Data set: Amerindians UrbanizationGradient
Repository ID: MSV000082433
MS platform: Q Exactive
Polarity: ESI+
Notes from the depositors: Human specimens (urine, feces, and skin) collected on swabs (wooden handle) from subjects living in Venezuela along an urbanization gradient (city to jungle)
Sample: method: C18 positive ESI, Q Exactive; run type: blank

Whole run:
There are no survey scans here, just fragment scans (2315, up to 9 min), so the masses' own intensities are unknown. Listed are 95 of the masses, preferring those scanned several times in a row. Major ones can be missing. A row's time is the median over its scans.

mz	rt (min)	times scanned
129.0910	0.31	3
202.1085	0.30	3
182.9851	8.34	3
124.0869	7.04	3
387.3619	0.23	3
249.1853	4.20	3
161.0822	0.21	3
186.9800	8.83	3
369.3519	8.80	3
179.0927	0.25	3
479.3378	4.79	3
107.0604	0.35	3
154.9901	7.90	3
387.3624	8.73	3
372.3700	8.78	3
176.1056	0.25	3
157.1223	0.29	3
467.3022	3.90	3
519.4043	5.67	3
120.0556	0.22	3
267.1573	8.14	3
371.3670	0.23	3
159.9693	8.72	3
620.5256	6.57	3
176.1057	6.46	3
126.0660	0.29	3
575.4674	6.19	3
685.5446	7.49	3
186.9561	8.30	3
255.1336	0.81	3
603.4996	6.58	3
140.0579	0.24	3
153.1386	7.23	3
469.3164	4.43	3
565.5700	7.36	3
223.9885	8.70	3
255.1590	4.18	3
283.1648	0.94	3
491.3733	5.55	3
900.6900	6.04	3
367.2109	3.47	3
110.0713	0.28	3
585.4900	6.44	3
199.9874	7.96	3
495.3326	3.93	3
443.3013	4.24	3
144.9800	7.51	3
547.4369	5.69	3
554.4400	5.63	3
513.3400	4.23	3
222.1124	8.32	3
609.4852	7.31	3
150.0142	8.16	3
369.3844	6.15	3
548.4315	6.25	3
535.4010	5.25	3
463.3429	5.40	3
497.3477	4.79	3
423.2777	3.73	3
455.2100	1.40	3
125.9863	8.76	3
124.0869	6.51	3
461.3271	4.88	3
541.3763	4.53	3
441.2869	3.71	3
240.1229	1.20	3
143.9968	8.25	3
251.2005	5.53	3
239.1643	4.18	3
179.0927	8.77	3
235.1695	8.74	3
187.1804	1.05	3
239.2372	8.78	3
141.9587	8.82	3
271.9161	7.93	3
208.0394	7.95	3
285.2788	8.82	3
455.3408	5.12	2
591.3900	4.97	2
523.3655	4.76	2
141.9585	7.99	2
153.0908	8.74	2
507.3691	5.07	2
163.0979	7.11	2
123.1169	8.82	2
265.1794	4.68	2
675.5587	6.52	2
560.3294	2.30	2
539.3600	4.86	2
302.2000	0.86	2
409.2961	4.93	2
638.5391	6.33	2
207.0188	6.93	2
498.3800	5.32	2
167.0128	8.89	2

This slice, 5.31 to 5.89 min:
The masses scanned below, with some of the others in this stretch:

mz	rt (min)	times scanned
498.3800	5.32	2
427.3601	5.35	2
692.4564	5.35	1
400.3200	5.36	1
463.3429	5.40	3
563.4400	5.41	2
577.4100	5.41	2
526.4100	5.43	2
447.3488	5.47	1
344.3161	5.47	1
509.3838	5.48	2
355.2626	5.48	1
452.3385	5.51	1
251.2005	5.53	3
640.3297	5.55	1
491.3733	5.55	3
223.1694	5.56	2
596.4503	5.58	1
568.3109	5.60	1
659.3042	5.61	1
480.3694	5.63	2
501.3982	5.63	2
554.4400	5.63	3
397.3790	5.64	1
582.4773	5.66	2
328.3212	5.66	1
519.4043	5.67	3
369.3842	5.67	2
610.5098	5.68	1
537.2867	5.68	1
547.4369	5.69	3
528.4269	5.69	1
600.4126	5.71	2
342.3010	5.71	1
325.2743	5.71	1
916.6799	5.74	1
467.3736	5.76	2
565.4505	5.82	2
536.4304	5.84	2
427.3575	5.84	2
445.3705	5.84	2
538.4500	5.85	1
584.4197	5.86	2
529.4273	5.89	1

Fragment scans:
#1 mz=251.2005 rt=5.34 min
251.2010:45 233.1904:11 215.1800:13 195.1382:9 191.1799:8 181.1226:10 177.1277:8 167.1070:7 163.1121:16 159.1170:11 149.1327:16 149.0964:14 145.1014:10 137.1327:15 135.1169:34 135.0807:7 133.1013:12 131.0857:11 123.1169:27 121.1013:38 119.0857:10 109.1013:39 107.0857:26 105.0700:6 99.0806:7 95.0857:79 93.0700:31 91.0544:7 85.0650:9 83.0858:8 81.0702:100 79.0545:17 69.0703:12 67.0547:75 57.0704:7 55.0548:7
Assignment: The ion is C16H27O2+. Estimated probability 1.00. Likely class: Fatty Acyls.
Peaks: m/z 55.0548 C4H7+ loss of C12H20O2 | m/z 57.0704 C4H9+ loss of C12H18O2 | m/z 67.0547 C5H7+ loss of C11H20O2 | m/z 69.0703 C5H9+ loss of C11H18O2 | m/z 79.0545 C6H7+ loss of C10H20O2 | m/z 81.0702 C6H9+ loss of C10H18O2 | m/z 83.0858 C6H11+ loss of C10H16O2 | m/z 85.0650 C5H9O+ loss of C11H18O | m/z 91.0544 C7H7+ loss of C9H20O2 | m/z 93.0700 C7H9+ loss of C9H18O2 | m/z 95.0857 C7H11+ loss of C9H16O2 | m/z 99.0806 C6H11O+ loss of C10H16O | m/z 105.0700 C8H9+ loss of C8H18O2 | m/z 107.0857 C8H11+ loss of C8H16O2 | m/z 109.1013 C8H13+ loss of C8H14O2 | m/z 119.0857 C9H11+ loss of C7H16O2 | m/z 123.1169 C9H15+ loss of C7H12O2 | m/z 131.0857 C10H11+ | m/z 135.0807 C9H11O+ loss of C7H16O | m/z 135.1169 C10H15+ loss of C6H12O2 | m/z 137.1327 C10H17+ loss of C6H10O2 | m/z 149.0964 C10H13O+ loss of C6H14O | m/z 149.1327 C11H17+ loss of C5H10O2 | m/z 163.1121 C11H15O+ loss of C5H12O | m/z 167.1070 C10H15O2+ loss of C6H12 | m/z 177.1277 C12H17O+ loss of C4H10O | m/z 181.1226 C11H17O2+ loss of C5H10 | m/z 191.1799 C14H23+ loss of C2H4O2 | m/z 195.1382 C12H19O2+ loss of C4H8 | m/z 215.1800 C16H23+ loss of 2 H2O | m/z 233.1904 C16H25O+ loss of H2O | m/z 251.2010 C16H27O2+ precursor

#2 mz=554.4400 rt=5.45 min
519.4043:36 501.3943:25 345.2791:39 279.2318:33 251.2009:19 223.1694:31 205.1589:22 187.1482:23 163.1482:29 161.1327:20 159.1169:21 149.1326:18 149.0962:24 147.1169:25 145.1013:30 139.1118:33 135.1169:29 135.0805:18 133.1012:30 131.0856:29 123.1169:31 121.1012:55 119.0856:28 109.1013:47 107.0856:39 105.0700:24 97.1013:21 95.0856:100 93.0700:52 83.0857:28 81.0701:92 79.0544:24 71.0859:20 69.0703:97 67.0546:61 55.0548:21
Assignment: Likely formula C32H56O6 ([M+NH4]+, ion C32H60NO6+). Estimated probability 0.89.
Peaks: m/z 55.0548 C4H7+ | m/z 67.0546 C5H7+ | m/z 69.0703 C5H9+ | m/z 71.0859 C5H11+ | m/z 79.0544 C6H7+ | m/z 81.0701 C6H9+ | m/z 83.0857 C6H11+ | m/z 93.0700 C7H9+ | m/z 95.0856 C7H11+ | m/z 97.1013 C7H13+ | m/z 105.0700 C8H9+ | m/z 107.0856 C8H11+ | m/z 109.1013 C8H13+ | m/z 119.0856 C9H11+ | m/z 123.1169 C9H15+ | m/z 131.0856 C10H11+ | m/z 135.0805 C9H11O+ | m/z 135.1169 C10H15+ | m/z 139.1118 C9H15O+ | m/z 145.1013 C11H13+ | m/z 147.1169 C11H15+ | m/z 149.0962 C10H13O+ | m/z 149.1326 C11H17+ | m/z 159.1169 C12H15+ | m/z 161.1327 C12H17+ | m/z 163.1482 C12H19+ | m/z 187.1482 C14H19+ | m/z 205.1589 C14H21O+ | m/z 223.1694 C14H23O2+ | m/z 251.2009 C16H27O2+ | m/z 279.2318 C18H31O2+ | m/z 501.3943 C32H53O4+ loss of 2 H2O + NH3 | m/z 519.4043 C32H55O5+ loss of H2O + NH3

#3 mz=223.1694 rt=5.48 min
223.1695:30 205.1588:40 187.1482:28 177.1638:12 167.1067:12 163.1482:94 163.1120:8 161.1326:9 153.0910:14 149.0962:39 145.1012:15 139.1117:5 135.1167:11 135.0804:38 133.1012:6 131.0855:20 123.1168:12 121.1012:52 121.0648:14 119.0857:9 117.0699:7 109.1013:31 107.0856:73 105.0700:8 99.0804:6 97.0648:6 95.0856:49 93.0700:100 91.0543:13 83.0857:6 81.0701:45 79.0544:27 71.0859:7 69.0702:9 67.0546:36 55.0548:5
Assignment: The ion is C14H23O2+. Estimated probability 1.00.
Peaks: m/z 55.0548 C4H7+ loss of C10H16O2 | m/z 67.0546 C5H7+ loss of C9H16O2 | m/z 69.0702 C5H9+ loss of C9H14O2 | m/z 71.0859 C5H11+ loss of C9H12O2 | m/z 79.0544 C6H7+ loss of C8H16O2 | m/z 81.0701 C6H9+ loss of C8H14O2 | m/z 83.0857 C6H11+ loss of C8H12O2 | m/z 91.0543 C7H7+ loss of C7H16O2 | m/z 93.0700 C7H9+ loss of C7H14O2 | m/z 95.0856 C7H11+ loss of C7H12O2 | m/z 97.0648 C6H9O+ loss of C8H14O | m/z 99.0804 C6H11O+ loss of C8H12O | m/z 105.0700 C8H9+ loss of C6H14O2 | m/z 107.0856 C8H11+ loss of C6H12O2 | m/z 109.1013 C8H13+ loss of C6H10O2 | m/z 117.0699 C9H9+ | m/z 119.0857 C9H11+ loss of C5H12O2 | m/z 121.0648 C8H9O+ loss of C6H14O | m/z 123.1168 C9H15+ loss of C5H8O2 | m/z 135.0804 C9H11O+ loss of C5H12O | m/z 135.1167 C10H15+ loss of C4H8O2 | m/z 139.1117 C9H15O+ loss of C5H8O | m/z 145.1012 C11H13+ | m/z 149.0962 C10H13O+ loss of C4H10O | m/z 153.0910 C9H13O2+ loss of C5H10 | m/z 161.1326 C12H17+ loss of C2H6O2 | m/z 163.1120 C11H15O+ loss of C3H8O | m/z 163.1482 C12H19+ loss of C2H4O2 | m/z 167.1067 C10H15O2+ loss of C4H8 | m/z 177.1638 C13H21+ loss of CH2O2 | m/z 187.1482 C14H19+ loss of 2 H2O | m/z 205.1588 C14H21O+ loss of H2O | m/z 223.1695 C14H23O2+ precursor

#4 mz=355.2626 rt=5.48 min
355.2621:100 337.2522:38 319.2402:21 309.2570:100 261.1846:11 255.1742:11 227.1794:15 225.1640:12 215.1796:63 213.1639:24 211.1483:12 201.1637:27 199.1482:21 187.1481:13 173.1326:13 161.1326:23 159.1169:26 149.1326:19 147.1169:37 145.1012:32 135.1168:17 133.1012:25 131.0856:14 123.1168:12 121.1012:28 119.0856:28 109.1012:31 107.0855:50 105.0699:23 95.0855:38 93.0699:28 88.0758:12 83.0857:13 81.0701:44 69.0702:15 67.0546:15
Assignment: The ion is C24H35O2+. Estimated probability 1.00.
Peaks: m/z 67.0546 C5H7+ | m/z 69.0702 C5H9+ | m/z 81.0701 C6H9+ | m/z 83.0857 C6H11+ | m/z 93.0699 C7H9+ | m/z 95.0855 C7H11+ | m/z 105.0699 C8H9+ | m/z 107.0855 C8H11+ | m/z 109.1012 C8H13+ | m/z 119.0856 C9H11+ | m/z 123.1168 C9H15+ | m/z 131.0856 C10H11+ | m/z 135.1168 C10H15+ | m/z 145.1012 C11H13+ | m/z 147.1169 C11H15+ | m/z 149.1326 C11H17+ | m/z 159.1169 C12H15+ loss of C12H20O2 | m/z 161.1326 C12H17+ loss of C12H18O2 | m/z 173.1326 C13H17+ loss of C11H18O2 | m/z 187.1481 C14H19+ loss of C10H16O2 | m/z 199.1482 C15H19+ loss of C9H16O2 | m/z 201.1637 C15H21+ loss of C9H14O2 | m/z 211.1483 C16H19+ loss of C8H16O2 | m/z 213.1639 C16H21+ loss of C8H14O2 | m/z 215.1796 C16H23+ loss of C8H12O2 | m/z 225.1640 C17H21+ loss of C7H14O2 | m/z 227.1794 C17H23+ loss of C7H12O2 | m/z 255.1742 C18H23O+ loss of C6H12O | m/z 261.1846 C17H25O2+ loss of C7H10 | m/z 309.2570 C23H33+ loss of CH2O2 | m/z 319.2402 C24H31+ loss of 2 H2O | m/z 337.2522 C24H33O+ loss of H2O | m/z 355.2621 C24H35O2+ precursor

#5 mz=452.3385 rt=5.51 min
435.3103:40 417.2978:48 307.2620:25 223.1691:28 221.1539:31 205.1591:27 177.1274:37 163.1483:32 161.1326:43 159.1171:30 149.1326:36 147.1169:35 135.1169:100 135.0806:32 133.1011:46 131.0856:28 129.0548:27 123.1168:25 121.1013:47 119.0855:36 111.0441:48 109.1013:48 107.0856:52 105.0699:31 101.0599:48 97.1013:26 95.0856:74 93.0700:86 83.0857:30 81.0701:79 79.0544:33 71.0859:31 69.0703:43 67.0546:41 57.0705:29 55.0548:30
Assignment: Ion formula probably C26H46NO5+. Estimated probability 0.57.
Peaks: m/z 55.0548 C4H7+ | m/z 57.0705 C4H9+ | m/z 67.0546 C5H7+ | m/z 69.0703 C5H9+ | m/z 71.0859 C5H11+ | m/z 79.0544 C6H7+ | m/z 81.0701 C6H9+ | m/z 83.0857 C6H11+ | m/z 93.0700 C7H9+ | m/z 95.0856 C7H11+ | m/z 97.1013 C7H13+ | m/z 101.0599 C5H9O2+ | m/z 105.0699 C8H9+ | m/z 107.0856 C8H11+ | m/z 109.1013 C8H13+ | m/z 111.0441 C6H7O2+ | m/z 119.0855 C9H11+ | m/z 123.1168 C9H15+ | m/z 129.0548 C6H9O3+ | m/z 131.0856 C10H11+ | m/z 135.0806 C9H11O+ | m/z 135.1169 C10H15+ | m/z 147.1169 C11H15+ | m/z 149.1326 C11H17+ | m/z 159.1171 C12H15+ | m/z 161.1326 C12H17+ | m/z 163.1483 C12H19+ | m/z 177.1274 C12H17O+ | m/z 205.1591 C14H21O+ | m/z 221.1539 C14H21O2+ | m/z 223.1691 C14H23O2+ | m/z 307.2620 C20H35O2+ loss of C6H11NO3 | m/z 417.2978 C26H41O4+ loss of H2O + NH3 | m/z 435.3103 C26H43O5+ loss of NH3

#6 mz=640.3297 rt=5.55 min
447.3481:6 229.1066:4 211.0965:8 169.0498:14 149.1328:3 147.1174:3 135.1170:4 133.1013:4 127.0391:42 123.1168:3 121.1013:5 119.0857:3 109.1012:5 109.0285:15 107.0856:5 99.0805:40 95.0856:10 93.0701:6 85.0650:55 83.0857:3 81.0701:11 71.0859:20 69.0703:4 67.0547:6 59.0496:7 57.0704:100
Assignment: By mass alone: 109.1012 C8H13+, 95.0856 C7H11+, 93.0701 C7H9+, 81.0701 C6H9+, 71.0859 C5H11+, 67.0547 C5H7+, 59.0496 C3H7O+, 57.0704 C4H9+. Tentative formulas, best first: C32H50NO12+ 0.09.

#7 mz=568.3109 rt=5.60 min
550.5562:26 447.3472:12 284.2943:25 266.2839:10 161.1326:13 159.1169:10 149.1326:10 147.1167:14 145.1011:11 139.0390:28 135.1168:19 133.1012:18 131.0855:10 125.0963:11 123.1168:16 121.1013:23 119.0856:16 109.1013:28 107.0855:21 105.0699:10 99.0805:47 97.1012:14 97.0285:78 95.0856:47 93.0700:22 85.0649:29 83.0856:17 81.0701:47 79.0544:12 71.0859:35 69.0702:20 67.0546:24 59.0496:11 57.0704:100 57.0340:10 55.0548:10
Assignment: By mass alone: 161.1326 C12H17+, 159.1169 C12H15+, 149.1326 C11H17+, 147.1167 C11H15+, 145.1011 C11H13+, 135.1168 C10H15+, 131.0855 C10H11+, 123.1168 C9H15+, 119.0856 C9H11+, 109.1013 C8H13+, 107.0855 C8H11+, 105.0699 C8H9+, 97.1012 C7H13+, 95.0856 C7H11+, 93.0700 C7H9+, 83.0856 C6H11+, 81.0701 C6H9+, 79.0544 C6H7+, 71.0859 C5H11+, 69.0702 C5H9+, 67.0546 C5H7+, 59.0496 C3H7O+, 57.0704 C4H9+, 57.0340 C3H5O+, 55.0548 C4H7+. Tentative formulas, best first: C29H46NO10+ 0.24.

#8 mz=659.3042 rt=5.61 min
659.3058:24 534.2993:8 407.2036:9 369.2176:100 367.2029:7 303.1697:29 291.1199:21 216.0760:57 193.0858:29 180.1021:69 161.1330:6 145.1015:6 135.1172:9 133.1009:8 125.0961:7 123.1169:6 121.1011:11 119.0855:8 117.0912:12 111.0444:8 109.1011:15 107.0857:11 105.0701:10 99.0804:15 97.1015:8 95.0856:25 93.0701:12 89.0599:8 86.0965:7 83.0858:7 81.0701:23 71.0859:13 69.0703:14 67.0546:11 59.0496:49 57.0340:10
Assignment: By mass alone: 161.1330 C12H17+, 145.1015 C11H13+, 135.1172 C10H15+, 123.1169 C9H15+, 119.0855 C9H11+, 109.1011 C8H13+, 107.0857 C8H11+, 105.0701 C8H9+, 97.1015 C7H13+, 95.0856 C7H11+, 93.0701 C7H9+, 89.0599 C4H9O2+, 86.0965 C5H12N+, 83.0858 C6H11+, 81.0701 C6H9+, 71.0859 C5H11+, 69.0703 C5H9+, 67.0546 C5H7+, 59.0496 C3H7O+, 57.0340 C3H5O+.

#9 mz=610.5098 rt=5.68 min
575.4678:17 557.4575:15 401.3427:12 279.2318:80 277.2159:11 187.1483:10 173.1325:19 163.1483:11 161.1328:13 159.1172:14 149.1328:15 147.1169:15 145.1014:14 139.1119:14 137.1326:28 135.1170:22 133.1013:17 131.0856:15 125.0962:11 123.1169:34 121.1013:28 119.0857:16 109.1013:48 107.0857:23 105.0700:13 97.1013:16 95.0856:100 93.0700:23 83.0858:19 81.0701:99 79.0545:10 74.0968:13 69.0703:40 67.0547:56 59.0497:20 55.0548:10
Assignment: A weak lead: FA 36:4;O4, C36H64O6, [M+NH4]+. Estimated probability 0.51.
Peaks: m/z 55.0548 C4H7+ | m/z 59.0497 C3H7O+ | m/z 67.0547 C5H7+ | m/z 69.0703 C5H9+ | m/z 79.0545 C6H7+ | m/z 81.0701 C6H9+ | m/z 83.0858 C6H11+ | m/z 93.0700 C7H9+ | m/z 95.0856 C7H11+ | m/z 97.1013 C7H13+ | m/z 105.0700 C8H9+ | m/z 107.0857 C8H11+ | m/z 109.1013 C8H13+ | m/z 119.0857 C9H11+ | m/z 123.1169 C9H15+ | m/z 125.0962 C8H13O+ | m/z 131.0856 C10H11+ | m/z 135.1170 C10H15+ | m/z 137.1326 C10H17+ | m/z 139.1119 C9H15O+ | m/z 145.1014 C11H13+ | m/z 147.1169 C11H15+ | m/z 149.1328 C11H17+ | m/z 159.1172 C12H15+ | m/z 161.1328 C12H17+ | m/z 163.1483 C12H19+ | m/z 173.1325 C13H17+ | m/z 187.1483 C14H19+ | m/z 277.2159 C18H29O2+ | m/z 279.2318 C18H31O2+ | m/z 557.4575 C36H61O4+ loss of 2 H2O + NH3 | m/z 575.4678 C36H63O5+ loss of H2O + NH3

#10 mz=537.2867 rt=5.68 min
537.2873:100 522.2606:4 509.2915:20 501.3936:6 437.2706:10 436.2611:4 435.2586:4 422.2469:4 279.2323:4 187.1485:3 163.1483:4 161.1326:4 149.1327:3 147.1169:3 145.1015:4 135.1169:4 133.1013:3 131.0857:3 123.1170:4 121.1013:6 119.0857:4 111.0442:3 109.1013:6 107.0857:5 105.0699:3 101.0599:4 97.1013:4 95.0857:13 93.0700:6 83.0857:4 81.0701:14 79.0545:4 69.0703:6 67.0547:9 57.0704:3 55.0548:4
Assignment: Likely formula C33H36N4O3 ([M+H]+, ion C33H37N4O3+). Estimated probability 0.74.
Peaks: m/z 55.0548 C4H7+ | m/z 57.0704 C4H9+ | m/z 67.0547 C5H7+ | m/z 69.0703 C5H9+ | m/z 79.0545 C6H7+ | m/z 81.0701 C6H9+ | m/z 83.0857 C6H11+ | m/z 93.0700 C7H9+ | m/z 95.0857 C7H11+ | m/z 97.1013 C7H13+ | m/z 101.0599 C5H9O2+ | m/z 105.0699 C8H9+ | m/z 107.0857 C8H11+ | m/z 109.1013 C8H13+ | m/z 111.0442 C6H7O2+ | m/z 119.0857 C9H11+ | m/z 123.1170 C9H15+ | m/z 131.0857 C10H11+ | m/z 135.1169 C10H15+ | m/z 145.1015 C11H13+ | m/z 147.1169 C11H15+ | m/z 149.1327 C11H17+ | m/z 161.1326 C12H17+ | m/z 163.1483 C12H19+ | m/z 187.1485 C14H19+ | m/z 435.2586 C31H33NO+• | m/z 437.2706 C29H33N4+ loss of C4H4O3 | m/z 509.2915 C32H37N4O2+ loss of CO | m/z 522.2606 C32H34N4O3+• | m/z 537.2873 C33H37N4O3+ precursor

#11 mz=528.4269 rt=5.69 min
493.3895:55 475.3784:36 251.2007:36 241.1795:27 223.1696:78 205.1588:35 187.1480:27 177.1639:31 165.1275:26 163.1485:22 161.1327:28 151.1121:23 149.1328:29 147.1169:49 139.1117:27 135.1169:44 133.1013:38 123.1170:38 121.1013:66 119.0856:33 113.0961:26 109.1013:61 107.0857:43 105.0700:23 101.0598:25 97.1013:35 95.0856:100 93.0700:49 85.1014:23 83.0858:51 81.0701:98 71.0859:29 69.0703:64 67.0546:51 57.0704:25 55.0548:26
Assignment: Likely formula C30H54O6 ([M+NH4]+, ion C30H58NO6+). This scan alone may not settle the call. Estimated probability 0.87.
Peaks: m/z 55.0548 C4H7+ | m/z 57.0704 C4H9+ | m/z 67.0546 C5H7+ | m/z 69.0703 C5H9+ | m/z 71.0859 C5H11+ | m/z 81.0701 C6H9+ | m/z 83.0858 C6H11+ | m/z 85.1014 C6H13+ | m/z 93.0700 C7H9+ | m/z 95.0856 C7H11+ | m/z 97.1013 C7H13+ | m/z 101.0598 C5H9O2+ | m/z 105.0700 C8H9+ | m/z 107.0857 C8H11+ | m/z 109.1013 C8H13+ | m/z 113.0961 C7H13O+ | m/z 119.0856 C9H11+ | m/z 123.1170 C9H15+ | m/z 135.1169 C10H15+ | m/z 139.1117 C9H15O+ | m/z 147.1169 C11H15+ | m/z 149.1328 C11H17+ | m/z 151.1121 C10H15O+ | m/z 161.1327 C12H17+ | m/z 163.1485 C12H19+ | m/z 165.1275 C11H17O+ | m/z 177.1639 C13H21+ | m/z 187.1480 C14H19+ | m/z 205.1588 C14H21O+ | m/z 223.1696 C14H23O2+ | m/z 241.1795 C14H25O3+ | m/z 251.2007 C16H27O2+ | m/z 475.3784 C30H51O4+ loss of 2 H2O + NH3 | m/z 493.3895 C30H53O5+ loss of H2O + NH3

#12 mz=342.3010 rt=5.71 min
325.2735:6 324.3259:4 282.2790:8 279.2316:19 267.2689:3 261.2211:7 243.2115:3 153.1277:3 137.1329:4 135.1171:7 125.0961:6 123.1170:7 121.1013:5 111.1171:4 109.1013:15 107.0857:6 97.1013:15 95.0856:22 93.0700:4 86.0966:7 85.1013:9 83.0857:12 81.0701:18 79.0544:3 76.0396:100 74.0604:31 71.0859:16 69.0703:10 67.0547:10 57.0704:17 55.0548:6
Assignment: N-Stearoylglycine, C20H39NO3, [M+H]+, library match (level 2). SMILES CCCCCCCCCCCCCCCCCC(=O)NCC(=O)O Branching and double-bond position are not determined by this spectrum. Compound class: Organic acids and derivatives / Carboxylic acids and derivatives.
Peaks: m/z 55.0548 C4H7+ | m/z 57.0704 C4H9+ | m/z 67.0547 C5H7+ | m/z 69.0703 C5H9+ | m/z 71.0859 C5H11+ | m/z 74.0604 C3H8NO+ | m/z 76.0396 C2H6NO2+ | m/z 79.0544 C6H7+ | m/z 81.0701 C6H9+ | m/z 83.0857 C6H11+ | m/z 85.1013 C6H13+ | m/z 86.0966 C5H12N+ | m/z 93.0700 C7H9+ | m/z 95.0856 C7H11+ | m/z 97.1013 C7H13+ | m/z 107.0857 C8H11+ | m/z 109.1013 C8H13+ | m/z 111.1171 C8H15+ | m/z 123.1170 C9H15+ | m/z 125.0961 C8H13O+ | m/z 135.1171 C10H15+ | m/z 137.1329 C10H17+ | m/z 153.1277 C10H17O+ loss of C10H23NO2 | m/z 243.2115 C18H27+ | m/z 261.2211 C18H29O+ | m/z 267.2689 C18H35O+ loss of C2H5NO2 | m/z 279.2316 C18H31O2+ | m/z 325.2735 C20H37O3+ loss of NH3

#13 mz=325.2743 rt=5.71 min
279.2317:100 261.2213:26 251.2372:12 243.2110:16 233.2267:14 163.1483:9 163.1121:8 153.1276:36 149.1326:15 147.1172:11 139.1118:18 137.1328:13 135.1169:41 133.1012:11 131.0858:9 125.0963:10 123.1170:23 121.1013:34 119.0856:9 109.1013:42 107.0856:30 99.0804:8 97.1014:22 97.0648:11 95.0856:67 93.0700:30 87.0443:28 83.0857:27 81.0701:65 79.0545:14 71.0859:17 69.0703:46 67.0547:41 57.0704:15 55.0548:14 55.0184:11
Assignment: Elutes with scan 12, and together they fit one molecule, C20H39NO3, as [M+H]+ there and [M+H-NH3]+ here. The ion is then C20H37O3+.
Peaks: m/z 55.0184 C3H3O+ | m/z 55.0548 C4H7+ | m/z 57.0704 C4H9+ | m/z 67.0547 C5H7+ | m/z 69.0703 C5H9+ | m/z 71.0859 C5H11+ | m/z 79.0545 C6H7+ | m/z 81.0701 C6H9+ | m/z 83.0857 C6H11+ | m/z 87.0443 C4H7O2+ | m/z 93.0700 C7H9+ | m/z 95.0856 C7H11+ | m/z 97.0648 C6H9O+ | m/z 97.1014 C7H13+ | m/z 99.0804 C6H11O+ | m/z 107.0856 C8H11+ | m/z 109.1013 C8H13+ | m/z 119.0856 C9H11+ | m/z 123.1170 C9H15+ | m/z 125.0963 C8H13O+ | m/z 131.0858 C10H11+ | m/z 135.1169 C10H15+ loss of C10H22O3 | m/z 137.1328 C10H17+ loss of C10H20O3 | m/z 139.1118 C9H15O+ loss of C11H22O2 | m/z 147.1172 C11H15+ | m/z 149.1326 C11H17+ loss of C9H20O3 | m/z 153.1276 C10H17O+ loss of C10H20O2 | m/z 163.1121 C11H15O+ | m/z 163.1483 C12H19+ loss of C8H18O3 | m/z 233.2267 C17H29+ loss of C3H8O3 | m/z 243.2110 C18H27+ | m/z 251.2372 C17H31O+ loss of C3H6O2 | m/z 261.2213 C18H29O+ | m/z 279.2317 C18H31O2+ loss of C2H6O

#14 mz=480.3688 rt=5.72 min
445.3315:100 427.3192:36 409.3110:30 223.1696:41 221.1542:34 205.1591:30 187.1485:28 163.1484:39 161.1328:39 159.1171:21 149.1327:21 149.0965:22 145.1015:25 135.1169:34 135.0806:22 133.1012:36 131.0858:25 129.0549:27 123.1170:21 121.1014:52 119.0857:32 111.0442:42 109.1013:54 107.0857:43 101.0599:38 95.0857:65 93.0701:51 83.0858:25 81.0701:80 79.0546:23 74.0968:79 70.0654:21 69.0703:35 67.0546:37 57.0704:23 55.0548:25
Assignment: Neutral losses: H2O + NH3 to 445.3315. Tentative formulas, best first: C28H50NO5+ 0.82. If C28H50NO5+: fragment formulas: 445.3315 C28H45O4+, 427.3192 C28H43O3+, 409.3110 C28H41O2+, 223.1696 C14H23O2+, 221.1542 C14H21O2+, 205.1591 C14H21O+, 187.1485 C14H19+, 163.1484 C12H19+, 161.1328 C12H17+, 159.1171 C12H15+, 149.1327 C11H17+, 149.0965 C10H13O+, 145.1015 C11H13+, 135.1169 C10H15+, 135.0806 C9H11O+, 131.0858 C10H11+, 129.0549 C6H9O3+, 123.1170 C9H15+, 119.0857 C9H11+, 111.0442 C6H7O2+, 109.1013 C8H13+, 107.0857 C8H11+, 101.0599 C5H9O2+, 95.0857 C7H11+, 93.0701 C7H9+, 83.0858 C6H11+, 81.0701 C6H9+, 79.0546 C6H7+, 74.0968 C4H12N+, 70.0654 C4H8N+, 69.0703 C5H9+, 67.0546 C5H7+, 57.0704 C4H9+, 55.0548 C4H7+.

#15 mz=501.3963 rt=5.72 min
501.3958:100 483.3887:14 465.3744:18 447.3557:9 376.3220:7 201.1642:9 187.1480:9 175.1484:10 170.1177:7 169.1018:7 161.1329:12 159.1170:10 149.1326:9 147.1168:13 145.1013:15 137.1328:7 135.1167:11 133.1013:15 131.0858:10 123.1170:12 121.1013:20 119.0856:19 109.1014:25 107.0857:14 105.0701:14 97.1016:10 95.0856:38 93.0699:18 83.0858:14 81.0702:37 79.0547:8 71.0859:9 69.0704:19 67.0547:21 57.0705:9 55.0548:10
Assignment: Ion formula probably C32H53O4+. This scan alone may not settle the call. Estimated probability 0.84.
Peaks: m/z 55.0548 C4H7+ | m/z 57.0705 C4H9+ | m/z 67.0547 C5H7+ | m/z 69.0704 C5H9+ | m/z 71.0859 C5H11+ | m/z 79.0547 C6H7+ | m/z 81.0702 C6H9+ | m/z 83.0858 C6H11+ | m/z 93.0699 C7H9+ | m/z 95.0856 C7H11+ | m/z 97.1016 C7H13+ | m/z 105.0701 C8H9+ | m/z 107.0857 C8H11+ | m/z 109.1014 C8H13+ | m/z 119.0856 C9H11+ | m/z 123.1170 C9H15+ | m/z 131.0858 C10H11+ | m/z 135.1167 C10H15+ | m/z 137.1328 C10H17+ | m/z 145.1013 C11H13+ | m/z 147.1168 C11H15+ | m/z 149.1326 C11H17+ | m/z 159.1170 C12H15+ | m/z 161.1329 C12H17+ | m/z 169.1018 C13H13+ | m/z 175.1484 C13H19+ | m/z 187.1480 C14H19+ | m/z 201.1642 C15H21+ | m/z 465.3744 C32H49O2+ loss of 2 H2O | m/z 501.3958 C32H53O4+ precursor

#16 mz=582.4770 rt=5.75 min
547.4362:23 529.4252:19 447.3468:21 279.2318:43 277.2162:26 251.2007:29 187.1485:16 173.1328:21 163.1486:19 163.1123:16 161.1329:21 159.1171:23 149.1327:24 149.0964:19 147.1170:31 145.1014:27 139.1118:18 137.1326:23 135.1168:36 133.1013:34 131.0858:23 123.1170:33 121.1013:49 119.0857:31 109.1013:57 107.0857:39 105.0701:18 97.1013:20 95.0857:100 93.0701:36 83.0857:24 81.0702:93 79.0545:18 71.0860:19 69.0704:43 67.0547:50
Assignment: Likely formula C34H60O6 ([M+NH4]+, ion C34H64NO6+). This scan alone may not settle the call. Estimated probability 0.85.
Peaks: m/z 67.0547 C5H7+ | m/z 69.0704 C5H9+ | m/z 71.0860 C5H11+ | m/z 79.0545 C6H7+ | m/z 81.0702 C6H9+ | m/z 83.0857 C6H11+ | m/z 93.0701 C7H9+ | m/z 95.0857 C7H11+ | m/z 97.1013 C7H13+ | m/z 105.0701 C8H9+ | m/z 107.0857 C8H11+ | m/z 109.1013 C8H13+ | m/z 119.0857 C9H11+ | m/z 123.1170 C9H15+ | m/z 131.0858 C10H11+ | m/z 135.1168 C10H15+ | m/z 137.1326 C10H17+ | m/z 139.1118 C9H15O+ | m/z 145.1014 C11H13+ | m/z 147.1170 C11H15+ | m/z 149.0964 C10H13O+ | m/z 149.1327 C11H17+ | m/z 159.1171 C12H15+ | m/z 161.1329 C12H17+ | m/z 163.1123 C11H15O+ | m/z 163.1486 C12H19+ | m/z 173.1328 C13H17+ | m/z 187.1485 C14H19+ | m/z 251.2007 C16H27O2+ | m/z 277.2162 C18H29O2+ | m/z 279.2318 C18H31O2+ | m/z 529.4252 C34H57O4+ loss of 2 H2O + NH3 | m/z 547.4362 C34H59O5+ loss of H2O + NH3

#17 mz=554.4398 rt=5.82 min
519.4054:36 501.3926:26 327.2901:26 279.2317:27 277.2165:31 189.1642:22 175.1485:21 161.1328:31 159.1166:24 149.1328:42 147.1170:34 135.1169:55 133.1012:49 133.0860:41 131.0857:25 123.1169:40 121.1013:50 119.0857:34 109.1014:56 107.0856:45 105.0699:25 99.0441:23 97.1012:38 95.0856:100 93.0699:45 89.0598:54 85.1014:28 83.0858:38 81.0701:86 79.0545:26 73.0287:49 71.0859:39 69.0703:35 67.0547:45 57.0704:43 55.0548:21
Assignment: Likely formula C32H56O6 ([M+NH4]+, ion C32H60NO6+). Estimated probability 0.90.
Peaks: m/z 55.0548 C4H7+ | m/z 57.0704 C4H9+ | m/z 67.0547 C5H7+ | m/z 69.0703 C5H9+ | m/z 71.0859 C5H11+ | m/z 73.0287 C3H5O2+ | m/z 79.0545 C6H7+ | m/z 81.0701 C6H9+ | m/z 83.0858 C6H11+ | m/z 85.1014 C6H13+ | m/z 93.0699 C7H9+ | m/z 95.0856 C7H11+ | m/z 97.1012 C7H13+ | m/z 99.0441 C5H7O2+ | m/z 105.0699 C8H9+ | m/z 107.0856 C8H11+ | m/z 109.1014 C8H13+ | m/z 119.0857 C9H11+ | m/z 123.1169 C9H15+ | m/z 131.0857 C10H11+ | m/z 135.1169 C10H15+ | m/z 147.1170 C11H15+ | m/z 149.1328 C11H17+ | m/z 159.1166 C12H15+ | m/z 161.1328 C12H17+ | m/z 175.1485 C13H19+ | m/z 189.1642 C14H21+ | m/z 277.2165 C18H29O2+ | m/z 279.2317 C18H31O2+ | m/z 327.2901 C20H39O3+ | m/z 501.3926 C32H53O4+ loss of 2 H2O + NH3 | m/z 519.4054 C32H55O5+ loss of H2O + NH3

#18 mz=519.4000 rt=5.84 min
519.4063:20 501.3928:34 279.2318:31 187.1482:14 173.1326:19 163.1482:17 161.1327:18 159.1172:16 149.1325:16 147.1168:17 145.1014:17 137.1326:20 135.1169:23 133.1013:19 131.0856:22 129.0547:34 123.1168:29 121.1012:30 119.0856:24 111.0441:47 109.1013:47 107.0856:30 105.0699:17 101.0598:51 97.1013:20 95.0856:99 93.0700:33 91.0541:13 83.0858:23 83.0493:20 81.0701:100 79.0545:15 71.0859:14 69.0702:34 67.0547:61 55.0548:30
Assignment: This mass peaks at the same time as that of scan 2, and together they fit one molecule, C32H56O6, as [M+NH4]+ there and [M+H-H2O]+ here. Going by this scan only: Tentative formulas, best first: C27H55N2O7+ 0.58. The first would be C27H54N2O7 as [M+H]+. If C27H55N2O7+: fragments: 501.3928 C27H53N2O6+, 279.2318 C18H31O2+, 187.1482 C14H19+, 173.1326 C13H17+, 163.1482 C12H19+, 161.1327 C12H17+, 159.1172 C12H15+, 149.1325 C11H17+, 147.1168 C11H15+, 145.1014 C11H13+, 137.1326 C10H17+, 135.1169 C10H15+, 131.0856 C10H11+, 129.0547 C6H9O3+, 123.1168 C9H15+, 119.0856 C9H11+, 111.0441 C6H7O2+, 109.1013 C8H13+, 107.0856 C8H11+, 105.0699 C8H9+, 101.0598 C5H9O2+, 97.1013 C7H13+, 95.0856 C7H11+, 93.0700 C7H9+, 91.0541 C7H7+, 83.0858 C6H11+, 83.0493 C5H7O+, 81.0701 C6H9+, 79.0545 C6H7+, 71.0859 C5H11+, 69.0702 C5H9+, 67.0547 C5H7+, 55.0548 C4H7+.

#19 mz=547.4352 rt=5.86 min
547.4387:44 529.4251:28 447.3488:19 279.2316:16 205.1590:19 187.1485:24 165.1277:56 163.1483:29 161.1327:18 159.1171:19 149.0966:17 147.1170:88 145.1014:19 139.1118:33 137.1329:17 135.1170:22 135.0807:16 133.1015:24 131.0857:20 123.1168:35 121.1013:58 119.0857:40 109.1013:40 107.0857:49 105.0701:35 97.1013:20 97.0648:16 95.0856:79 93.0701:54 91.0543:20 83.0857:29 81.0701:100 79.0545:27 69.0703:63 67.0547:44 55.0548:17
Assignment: Comes out with scan 16, and together they fit one molecule, C34H60O6, as [M+NH4]+ there and [M+H-H2O]+ here. The ion is then C34H59O5+.
Peaks: m/z 55.0548 C4H7+ | m/z 67.0547 C5H7+ | m/z 69.0703 C5H9+ | m/z 79.0545 C6H7+ | m/z 81.0701 C6H9+ | m/z 83.0857 C6H11+ | m/z 91.0543 C7H7+ | m/z 93.0701 C7H9+ | m/z 95.0856 C7H11+ | m/z 97.0648 C6H9O+ | m/z 97.1013 C7H13+ | m/z 105.0701 C8H9+ | m/z 107.0857 C8H11+ | m/z 109.1013 C8H13+ | m/z 119.0857 C9H11+ | m/z 123.1168 C9H15+ | m/z 131.0857 C10H11+ | m/z 135.0807 C9H11O+ | m/z 135.1170 C10H15+ | m/z 137.1329 C10H17+ | m/z 139.1118 C9H15O+ | m/z 145.1014 C11H13+ | m/z 147.1170 C11H15+ | m/z 149.0966 C10H13O+ | m/z 159.1171 C12H15+ | m/z 161.1327 C12H17+ | m/z 163.1483 C12H19+ | m/z 165.1277 C11H17O+ | m/z 187.1485 C14H19+ | m/z 205.1590 C14H21O+ | m/z 279.2316 C18H31O2+ | m/z 447.3488 C28H47O4+ loss of C6H12O | m/z 529.4251 C34H57O4+ loss of H2O | m/z 547.4387 C34H59O5+ precursor

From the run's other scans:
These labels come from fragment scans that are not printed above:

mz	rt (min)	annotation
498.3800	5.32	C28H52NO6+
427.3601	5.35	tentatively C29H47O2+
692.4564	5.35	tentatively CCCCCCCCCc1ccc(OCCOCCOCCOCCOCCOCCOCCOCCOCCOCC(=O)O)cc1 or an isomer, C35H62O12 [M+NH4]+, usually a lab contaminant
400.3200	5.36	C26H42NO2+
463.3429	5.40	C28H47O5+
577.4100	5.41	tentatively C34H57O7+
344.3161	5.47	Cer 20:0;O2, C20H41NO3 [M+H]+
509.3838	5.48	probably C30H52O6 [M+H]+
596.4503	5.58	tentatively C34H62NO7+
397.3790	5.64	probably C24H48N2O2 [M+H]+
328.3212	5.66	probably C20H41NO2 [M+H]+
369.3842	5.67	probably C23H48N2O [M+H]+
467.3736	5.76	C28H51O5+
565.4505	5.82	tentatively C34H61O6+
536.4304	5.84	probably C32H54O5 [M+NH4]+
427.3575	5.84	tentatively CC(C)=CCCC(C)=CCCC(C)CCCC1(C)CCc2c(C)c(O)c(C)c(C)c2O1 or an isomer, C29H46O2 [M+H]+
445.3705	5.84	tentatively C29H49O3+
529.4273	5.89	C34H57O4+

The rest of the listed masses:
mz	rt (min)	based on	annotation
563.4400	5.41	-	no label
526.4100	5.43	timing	probably [M+NH4]+ of the molecule that gives 509.3838 (C30H52O6)
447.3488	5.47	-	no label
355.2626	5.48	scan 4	C24H35O2+
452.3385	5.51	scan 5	tentatively C26H46NO5+
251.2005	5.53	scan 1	C16H27O2+
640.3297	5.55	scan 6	no label
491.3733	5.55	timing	probably [M+H-H2O]+ of the molecule that gives 509.3838 (C30H52O6)
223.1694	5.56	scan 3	C14H23O2+
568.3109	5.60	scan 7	no label
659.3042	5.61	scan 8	no label
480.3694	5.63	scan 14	no label
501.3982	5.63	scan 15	tentatively C32H53O4+
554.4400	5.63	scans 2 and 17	probably C32H56O6 [M+NH4]+
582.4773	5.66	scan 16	probably C34H60O6 [M+NH4]+
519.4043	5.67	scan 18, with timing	probably [M+H-H2O]+ of the molecule that gives 554.4400 (C32H56O6)
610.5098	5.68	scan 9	tentatively FA 36:4;O4, C36H64O6 [M+NH4]+
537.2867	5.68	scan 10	probably C33H36N4O3 [M+H]+
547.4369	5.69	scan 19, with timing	probably [M+H-H2O]+ of the molecule that gives 582.4773 (C34H60O6)
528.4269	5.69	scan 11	probably C30H54O6 [M+NH4]+
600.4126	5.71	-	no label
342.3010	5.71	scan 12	putatively N-Stearoylglycine or an isomer, C20H39NO3 [M+H]+
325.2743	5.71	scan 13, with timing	probably [M+H-NH3]+ of the molecule that gives 342.3010 (putatively N-Stearoylglycine or an isomer)
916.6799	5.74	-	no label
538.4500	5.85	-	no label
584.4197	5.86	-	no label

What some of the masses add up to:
- At 5.48 min, 3 masses probably come from one molecule, C30H52O6: 509.3838 [M+H]+, 526.4100 [M+NH4]+ and 491.3733 [M+H-H2O]+.
- At 5.63 min, 2 masses probably come from one molecule, C32H56O6: 554.4400 [M+NH4]+ and 519.4043 [M+H-H2O]+.
- At 5.66 min, 2 masses probably come from one molecule, C34H60O6: 582.4773 [M+NH4]+ and 547.4369 [M+H-H2O]+.
- At 5.71 min, 2 masses probably come from one molecule, putatively N-Stearoylglycine or an isomer (C20H39NO3): 342.3010 [M+H]+ and 325.2743 [M+H-NH3]+.